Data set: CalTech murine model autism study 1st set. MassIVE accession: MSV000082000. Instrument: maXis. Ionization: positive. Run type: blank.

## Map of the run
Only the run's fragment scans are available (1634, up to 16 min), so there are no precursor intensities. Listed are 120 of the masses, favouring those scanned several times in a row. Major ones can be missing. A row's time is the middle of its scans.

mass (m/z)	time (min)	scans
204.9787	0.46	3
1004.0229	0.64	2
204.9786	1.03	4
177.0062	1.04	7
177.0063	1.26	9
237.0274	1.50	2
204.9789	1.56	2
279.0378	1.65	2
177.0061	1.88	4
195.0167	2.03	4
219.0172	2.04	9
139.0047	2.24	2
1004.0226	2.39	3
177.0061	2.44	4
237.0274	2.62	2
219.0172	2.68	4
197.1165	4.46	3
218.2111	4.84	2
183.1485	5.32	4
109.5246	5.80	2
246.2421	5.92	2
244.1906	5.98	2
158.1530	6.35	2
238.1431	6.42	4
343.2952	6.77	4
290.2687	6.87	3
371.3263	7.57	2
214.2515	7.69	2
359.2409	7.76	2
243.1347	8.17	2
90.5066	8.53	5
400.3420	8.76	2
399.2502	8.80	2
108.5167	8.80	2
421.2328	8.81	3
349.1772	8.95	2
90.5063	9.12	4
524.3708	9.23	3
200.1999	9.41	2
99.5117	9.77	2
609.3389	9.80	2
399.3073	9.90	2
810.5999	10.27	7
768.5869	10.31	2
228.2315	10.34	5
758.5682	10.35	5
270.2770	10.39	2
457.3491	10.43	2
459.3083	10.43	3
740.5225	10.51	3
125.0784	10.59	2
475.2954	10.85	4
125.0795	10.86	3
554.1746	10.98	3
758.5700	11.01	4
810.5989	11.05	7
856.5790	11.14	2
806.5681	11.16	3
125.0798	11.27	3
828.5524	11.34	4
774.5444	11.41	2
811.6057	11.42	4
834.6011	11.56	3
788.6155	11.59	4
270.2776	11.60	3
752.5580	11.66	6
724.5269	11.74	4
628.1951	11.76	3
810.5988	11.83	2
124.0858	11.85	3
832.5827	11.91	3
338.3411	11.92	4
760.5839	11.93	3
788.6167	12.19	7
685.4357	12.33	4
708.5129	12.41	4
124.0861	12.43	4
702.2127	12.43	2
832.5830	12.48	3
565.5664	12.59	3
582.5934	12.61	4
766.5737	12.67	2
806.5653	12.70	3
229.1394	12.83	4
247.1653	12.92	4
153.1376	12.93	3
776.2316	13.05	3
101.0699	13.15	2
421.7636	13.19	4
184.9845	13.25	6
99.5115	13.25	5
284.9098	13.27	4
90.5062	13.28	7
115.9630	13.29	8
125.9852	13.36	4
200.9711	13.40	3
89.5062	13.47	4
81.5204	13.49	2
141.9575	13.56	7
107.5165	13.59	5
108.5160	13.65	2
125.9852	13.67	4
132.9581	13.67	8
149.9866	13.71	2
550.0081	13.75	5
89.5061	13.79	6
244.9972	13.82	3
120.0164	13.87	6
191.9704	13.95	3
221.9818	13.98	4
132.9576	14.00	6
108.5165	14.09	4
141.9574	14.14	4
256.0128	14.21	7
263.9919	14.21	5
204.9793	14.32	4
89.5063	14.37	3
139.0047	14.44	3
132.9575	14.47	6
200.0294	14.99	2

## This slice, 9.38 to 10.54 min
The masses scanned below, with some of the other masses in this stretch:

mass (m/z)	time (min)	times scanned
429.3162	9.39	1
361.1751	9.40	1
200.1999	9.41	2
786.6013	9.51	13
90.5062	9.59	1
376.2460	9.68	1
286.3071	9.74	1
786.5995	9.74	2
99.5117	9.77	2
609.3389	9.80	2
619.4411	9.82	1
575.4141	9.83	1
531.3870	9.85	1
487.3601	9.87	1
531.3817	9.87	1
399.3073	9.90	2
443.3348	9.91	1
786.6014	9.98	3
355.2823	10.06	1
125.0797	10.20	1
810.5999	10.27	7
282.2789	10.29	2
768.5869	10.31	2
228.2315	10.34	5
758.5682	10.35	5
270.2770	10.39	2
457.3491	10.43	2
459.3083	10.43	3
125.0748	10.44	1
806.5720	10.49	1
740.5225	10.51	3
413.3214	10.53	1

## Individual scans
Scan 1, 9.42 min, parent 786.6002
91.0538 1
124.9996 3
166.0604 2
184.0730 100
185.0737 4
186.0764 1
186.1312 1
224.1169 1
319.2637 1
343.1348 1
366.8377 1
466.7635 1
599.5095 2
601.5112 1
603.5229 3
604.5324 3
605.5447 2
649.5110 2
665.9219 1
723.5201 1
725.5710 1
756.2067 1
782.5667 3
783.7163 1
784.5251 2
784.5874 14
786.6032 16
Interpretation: Lipid: PC 36:2 (C44H84NO8P, [M+H]+). Sum composition; the individual chains are not resolved.
Peaks: 184.0730 C5H15NO4P+; 786.6032 C44H85NO8P+ (precursor)

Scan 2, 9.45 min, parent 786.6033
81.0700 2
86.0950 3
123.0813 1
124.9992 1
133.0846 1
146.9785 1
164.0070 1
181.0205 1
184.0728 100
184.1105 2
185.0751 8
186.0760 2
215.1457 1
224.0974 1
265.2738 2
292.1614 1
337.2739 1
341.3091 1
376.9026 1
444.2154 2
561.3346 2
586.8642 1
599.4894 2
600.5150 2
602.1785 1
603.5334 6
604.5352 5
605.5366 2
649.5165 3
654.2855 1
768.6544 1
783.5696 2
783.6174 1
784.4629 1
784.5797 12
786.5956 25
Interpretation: PC 36:2, C44H84NO8P, [M+H]+; phosphatidylcholine by its class-specific fragments. Only the total of carbons and double bonds is known.
Peaks: 184.0728 C5H15NO4P+; 603.5334 C39H71O4+; 786.5956 C44H85NO8P+ (precursor)

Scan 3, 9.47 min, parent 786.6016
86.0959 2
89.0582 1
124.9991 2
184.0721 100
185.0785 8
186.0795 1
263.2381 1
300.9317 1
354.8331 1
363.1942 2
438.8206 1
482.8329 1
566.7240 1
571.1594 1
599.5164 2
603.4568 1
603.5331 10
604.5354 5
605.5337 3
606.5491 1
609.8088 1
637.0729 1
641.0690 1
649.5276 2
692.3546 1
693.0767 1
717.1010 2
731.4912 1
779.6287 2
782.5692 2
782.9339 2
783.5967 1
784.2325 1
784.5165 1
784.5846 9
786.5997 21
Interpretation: Lipid: PC 36:2 (C44H84NO8P, [M+H]+). Only the total of carbons and double bonds is known.
Peaks: 184.0721 C5H15NO4P+; 603.5331 C39H71O4+; 786.5997 C44H85NO8P+ (precursor)

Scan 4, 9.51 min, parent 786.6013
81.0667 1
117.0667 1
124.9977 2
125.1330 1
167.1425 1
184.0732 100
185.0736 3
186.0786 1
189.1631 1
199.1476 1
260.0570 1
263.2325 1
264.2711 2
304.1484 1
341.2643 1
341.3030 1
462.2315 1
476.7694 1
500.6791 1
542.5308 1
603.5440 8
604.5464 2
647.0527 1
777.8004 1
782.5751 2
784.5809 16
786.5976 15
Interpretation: [M+H]+ of PC 36:2, C44H84NO8P (rule-based lipid annotation). Sum composition; the individual chains are not resolved.
Peaks: 184.0732 C5H15NO4P+; 786.5976 C44H85NO8P+ (precursor)

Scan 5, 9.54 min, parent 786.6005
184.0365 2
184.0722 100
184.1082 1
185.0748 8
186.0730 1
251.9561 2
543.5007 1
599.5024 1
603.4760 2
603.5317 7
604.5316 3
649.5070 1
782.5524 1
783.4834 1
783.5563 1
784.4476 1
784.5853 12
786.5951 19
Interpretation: phosphatidylcholine; PC 36:2; C44H84NO8P; [M+H]+. Sum composition; the individual chains are not resolved.
Peaks: 184.0722 C5H15NO4P+; 603.5317 C39H71O4+; 786.5951 C44H85NO8P+ (precursor)

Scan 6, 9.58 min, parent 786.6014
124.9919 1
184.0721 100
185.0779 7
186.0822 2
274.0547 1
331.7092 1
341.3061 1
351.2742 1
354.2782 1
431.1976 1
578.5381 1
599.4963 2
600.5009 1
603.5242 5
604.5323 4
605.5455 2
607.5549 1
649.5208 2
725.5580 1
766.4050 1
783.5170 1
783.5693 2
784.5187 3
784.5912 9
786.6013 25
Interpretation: Level 3: PC 36:2 | C44H84NO8P | [M+H]+.
Peaks: 184.0721 C5H15NO4P+; 786.6013 C44H85NO8P+ (precursor)

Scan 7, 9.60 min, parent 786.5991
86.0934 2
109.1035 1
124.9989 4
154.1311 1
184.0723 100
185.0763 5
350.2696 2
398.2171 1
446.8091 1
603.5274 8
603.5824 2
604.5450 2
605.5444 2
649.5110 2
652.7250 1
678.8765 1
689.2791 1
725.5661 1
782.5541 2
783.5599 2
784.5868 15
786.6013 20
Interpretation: PC 36:2, C44H84NO8P, [M+H]+; phosphatidylcholine by its class-specific fragments.
Peaks: 124.9989 C2H6O4P+; 184.0723 C5H15NO4P+; 786.6013 C44H85NO8P+ (precursor)

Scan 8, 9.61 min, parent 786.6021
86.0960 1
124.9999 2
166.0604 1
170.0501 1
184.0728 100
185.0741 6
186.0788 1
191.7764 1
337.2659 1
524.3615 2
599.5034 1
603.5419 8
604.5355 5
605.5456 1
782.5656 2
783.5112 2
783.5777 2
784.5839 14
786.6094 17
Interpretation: PC 36:2, C44H84NO8P, [M+H]+; phosphatidylcholine by its class-specific fragments. Only the total of carbons and double bonds is known.
Peaks: 184.0728 C5H15NO4P+

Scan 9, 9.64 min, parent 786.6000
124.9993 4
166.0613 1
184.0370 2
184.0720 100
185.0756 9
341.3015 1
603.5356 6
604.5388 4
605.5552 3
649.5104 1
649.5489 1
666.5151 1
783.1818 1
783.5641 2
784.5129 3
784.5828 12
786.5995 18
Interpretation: [M+H]+ of PC 36:2, C44H84NO8P (rule-based lipid annotation).
Peaks: 124.9993 C2H6O4P+; 184.0720 C5H15NO4P+; 786.5995 C44H85NO8P+ (precursor)

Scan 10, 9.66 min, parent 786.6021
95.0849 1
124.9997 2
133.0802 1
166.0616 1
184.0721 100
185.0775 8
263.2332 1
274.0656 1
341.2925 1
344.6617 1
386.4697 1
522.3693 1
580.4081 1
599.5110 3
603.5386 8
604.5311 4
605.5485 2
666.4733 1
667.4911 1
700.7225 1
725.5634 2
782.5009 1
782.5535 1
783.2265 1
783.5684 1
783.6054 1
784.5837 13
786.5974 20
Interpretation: Fragments are those of a phosphatidylcholine. Mass fits PC 36:2, C44H84NO8P, as [M+H]+. Sum composition; the individual chains are not resolved.
Peaks: 184.0721 C5H15NO4P+; 786.5974 C44H85NO8P+ (precursor)

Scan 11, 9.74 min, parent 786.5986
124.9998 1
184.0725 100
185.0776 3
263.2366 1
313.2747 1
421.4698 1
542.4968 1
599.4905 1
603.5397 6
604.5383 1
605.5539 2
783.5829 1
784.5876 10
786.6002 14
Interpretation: [M+H]+ of PC 36:2, C44H84NO8P (rule-based lipid annotation). Only the total of carbons and double bonds is known.
Peaks: 184.0725 C5H15NO4P+; 786.6002 C44H85NO8P+ (precursor)

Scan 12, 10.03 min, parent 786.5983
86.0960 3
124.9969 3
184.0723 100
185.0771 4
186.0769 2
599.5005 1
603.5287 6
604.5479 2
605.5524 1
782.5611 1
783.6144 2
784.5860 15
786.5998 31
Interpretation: Level 3: PC 36:2 | C44H84NO8P | [M+H]+.
Peaks: 184.0723 C5H15NO4P+; 786.5998 C44H85NO8P+ (precursor)

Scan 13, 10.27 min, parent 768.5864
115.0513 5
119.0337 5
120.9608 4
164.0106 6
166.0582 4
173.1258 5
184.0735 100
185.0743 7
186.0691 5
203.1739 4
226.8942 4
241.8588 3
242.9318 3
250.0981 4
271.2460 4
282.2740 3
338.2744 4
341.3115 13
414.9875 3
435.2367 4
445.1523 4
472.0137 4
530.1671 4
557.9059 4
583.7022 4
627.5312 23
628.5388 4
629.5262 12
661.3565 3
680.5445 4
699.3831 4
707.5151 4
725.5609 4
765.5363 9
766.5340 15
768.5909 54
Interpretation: ether phosphatidylcholine; PC O-36:4; C44H82NO7P; [M+H]+.
Peaks: 119.0337 C4H7O4+; 164.0106 C4H7NO4P+; 184.0735 C5H15NO4P+; 627.5312 C41H71O4+; 628.5388 C37H75NO4P+; 629.5262 C37H74O5P+; 768.5909 C44H83NO7P+ (precursor)

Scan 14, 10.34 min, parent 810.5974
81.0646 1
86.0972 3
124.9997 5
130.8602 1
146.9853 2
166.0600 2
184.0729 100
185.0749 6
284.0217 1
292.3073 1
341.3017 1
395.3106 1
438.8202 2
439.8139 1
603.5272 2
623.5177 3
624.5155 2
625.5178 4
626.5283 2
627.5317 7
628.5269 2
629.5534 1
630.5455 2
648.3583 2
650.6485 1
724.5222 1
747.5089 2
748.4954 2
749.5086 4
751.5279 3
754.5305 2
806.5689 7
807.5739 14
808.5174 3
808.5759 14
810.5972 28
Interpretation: C46H85NO8P+; most likely C46H84NO8P as [M+H]+. No structure assigned. Estimated probability 0.94. Class: Glycerophospholipids.
Peaks: 124.9997 C2H6O4P+; 184.0729 C5H15NO4P+; 627.5317 C41H71O4+; 810.5972 C46H85NO8P+ (precursor)

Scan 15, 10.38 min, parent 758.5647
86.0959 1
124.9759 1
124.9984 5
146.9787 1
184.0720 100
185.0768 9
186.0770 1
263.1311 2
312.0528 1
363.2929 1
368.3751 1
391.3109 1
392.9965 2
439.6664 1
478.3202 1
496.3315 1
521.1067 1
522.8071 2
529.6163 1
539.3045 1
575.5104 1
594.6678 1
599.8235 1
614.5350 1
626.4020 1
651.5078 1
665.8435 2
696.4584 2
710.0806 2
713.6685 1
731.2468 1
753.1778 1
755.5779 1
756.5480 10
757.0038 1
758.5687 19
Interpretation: Lipid: PC 34:2 (C42H80NO8P, [M+H]+).
Peaks: 124.9984 C2H6O4P+; 184.0720 C5H15NO4P+; 758.5687 C42H81NO8P+ (precursor)

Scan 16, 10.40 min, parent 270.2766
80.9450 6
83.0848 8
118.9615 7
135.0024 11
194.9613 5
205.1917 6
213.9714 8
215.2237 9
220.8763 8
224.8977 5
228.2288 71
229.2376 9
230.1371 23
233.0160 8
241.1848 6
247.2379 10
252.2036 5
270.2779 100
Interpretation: Tentative composition C17H36NO+. A better scan would help confirm this. Some main peaks are unassigned, so the spectrum may be mixed.

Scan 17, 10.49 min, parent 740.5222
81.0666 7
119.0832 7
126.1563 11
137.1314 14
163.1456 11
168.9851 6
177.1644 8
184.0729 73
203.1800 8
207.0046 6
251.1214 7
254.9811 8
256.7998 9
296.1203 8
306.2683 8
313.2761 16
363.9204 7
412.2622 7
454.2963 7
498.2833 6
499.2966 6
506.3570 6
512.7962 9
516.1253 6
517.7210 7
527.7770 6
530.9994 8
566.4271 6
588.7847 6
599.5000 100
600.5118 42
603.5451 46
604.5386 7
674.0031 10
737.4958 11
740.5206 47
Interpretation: Composition C41H75NO8P+; not identified further. Estimated probability 0.99. Class: Glycerophospholipids.
Peaks: 137.1314 C10H17+; 177.1644 C13H21+; 184.0729 C5H15NO4P+; 203.1800 C15H23+; 207.0046 C6H8O6P+; 313.2761 C22H35N+•; 412.2622 C22H39NO4P+; 506.3570 C26H53NO6P+; 599.5000 C39H67O4+; 600.5118 C35H71NO4P+; 740.5206 C41H75NO8P+ (precursor)

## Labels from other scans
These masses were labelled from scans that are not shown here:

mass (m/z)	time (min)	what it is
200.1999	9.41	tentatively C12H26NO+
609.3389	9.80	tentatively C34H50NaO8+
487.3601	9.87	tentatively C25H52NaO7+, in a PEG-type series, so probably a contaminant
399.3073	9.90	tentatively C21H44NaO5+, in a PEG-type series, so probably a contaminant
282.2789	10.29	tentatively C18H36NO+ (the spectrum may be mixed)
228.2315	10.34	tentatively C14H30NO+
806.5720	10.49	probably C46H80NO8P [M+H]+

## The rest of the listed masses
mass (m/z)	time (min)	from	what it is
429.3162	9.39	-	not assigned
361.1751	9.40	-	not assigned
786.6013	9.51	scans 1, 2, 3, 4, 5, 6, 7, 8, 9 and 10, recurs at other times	PC 36:2, C44H84NO8P [M+H]+ (perhaps background, or a peak's tail)
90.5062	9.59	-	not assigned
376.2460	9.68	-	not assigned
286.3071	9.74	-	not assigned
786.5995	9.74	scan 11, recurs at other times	PC 36:2, C44H84NO8P [M+H]+ (perhaps background, or a peak's tail)
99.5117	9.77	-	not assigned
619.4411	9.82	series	probably an ethoxylated polymer, in a series 44.026 Da apart in neutral mass
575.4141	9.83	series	probably an ethoxylated polymer, in a series 44.026 Da apart in neutral mass
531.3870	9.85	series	probably an ethoxylated polymer, in a series 44.026 Da apart in neutral mass
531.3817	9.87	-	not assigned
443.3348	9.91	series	probably an ethoxylated polymer, in a series 44.026 Da apart in neutral mass
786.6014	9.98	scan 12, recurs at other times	PC 36:2, C44H84NO8P [M+H]+ (perhaps background, or a peak's tail)
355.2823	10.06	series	probably an ethoxylated polymer, in a series 44.026 Da apart in neutral mass
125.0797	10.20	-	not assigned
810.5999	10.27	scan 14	probably C46H84NO8P [M+H]+
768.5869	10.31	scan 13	PC O-36:4, C44H82NO7P [M+H]+
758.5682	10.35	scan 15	PC 34:2, C42H80NO8P [M+H]+
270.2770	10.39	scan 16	tentatively C17H36NO+ (the spectrum may be mixed)
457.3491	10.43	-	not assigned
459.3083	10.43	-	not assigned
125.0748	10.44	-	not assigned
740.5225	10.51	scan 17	C41H75NO8P+
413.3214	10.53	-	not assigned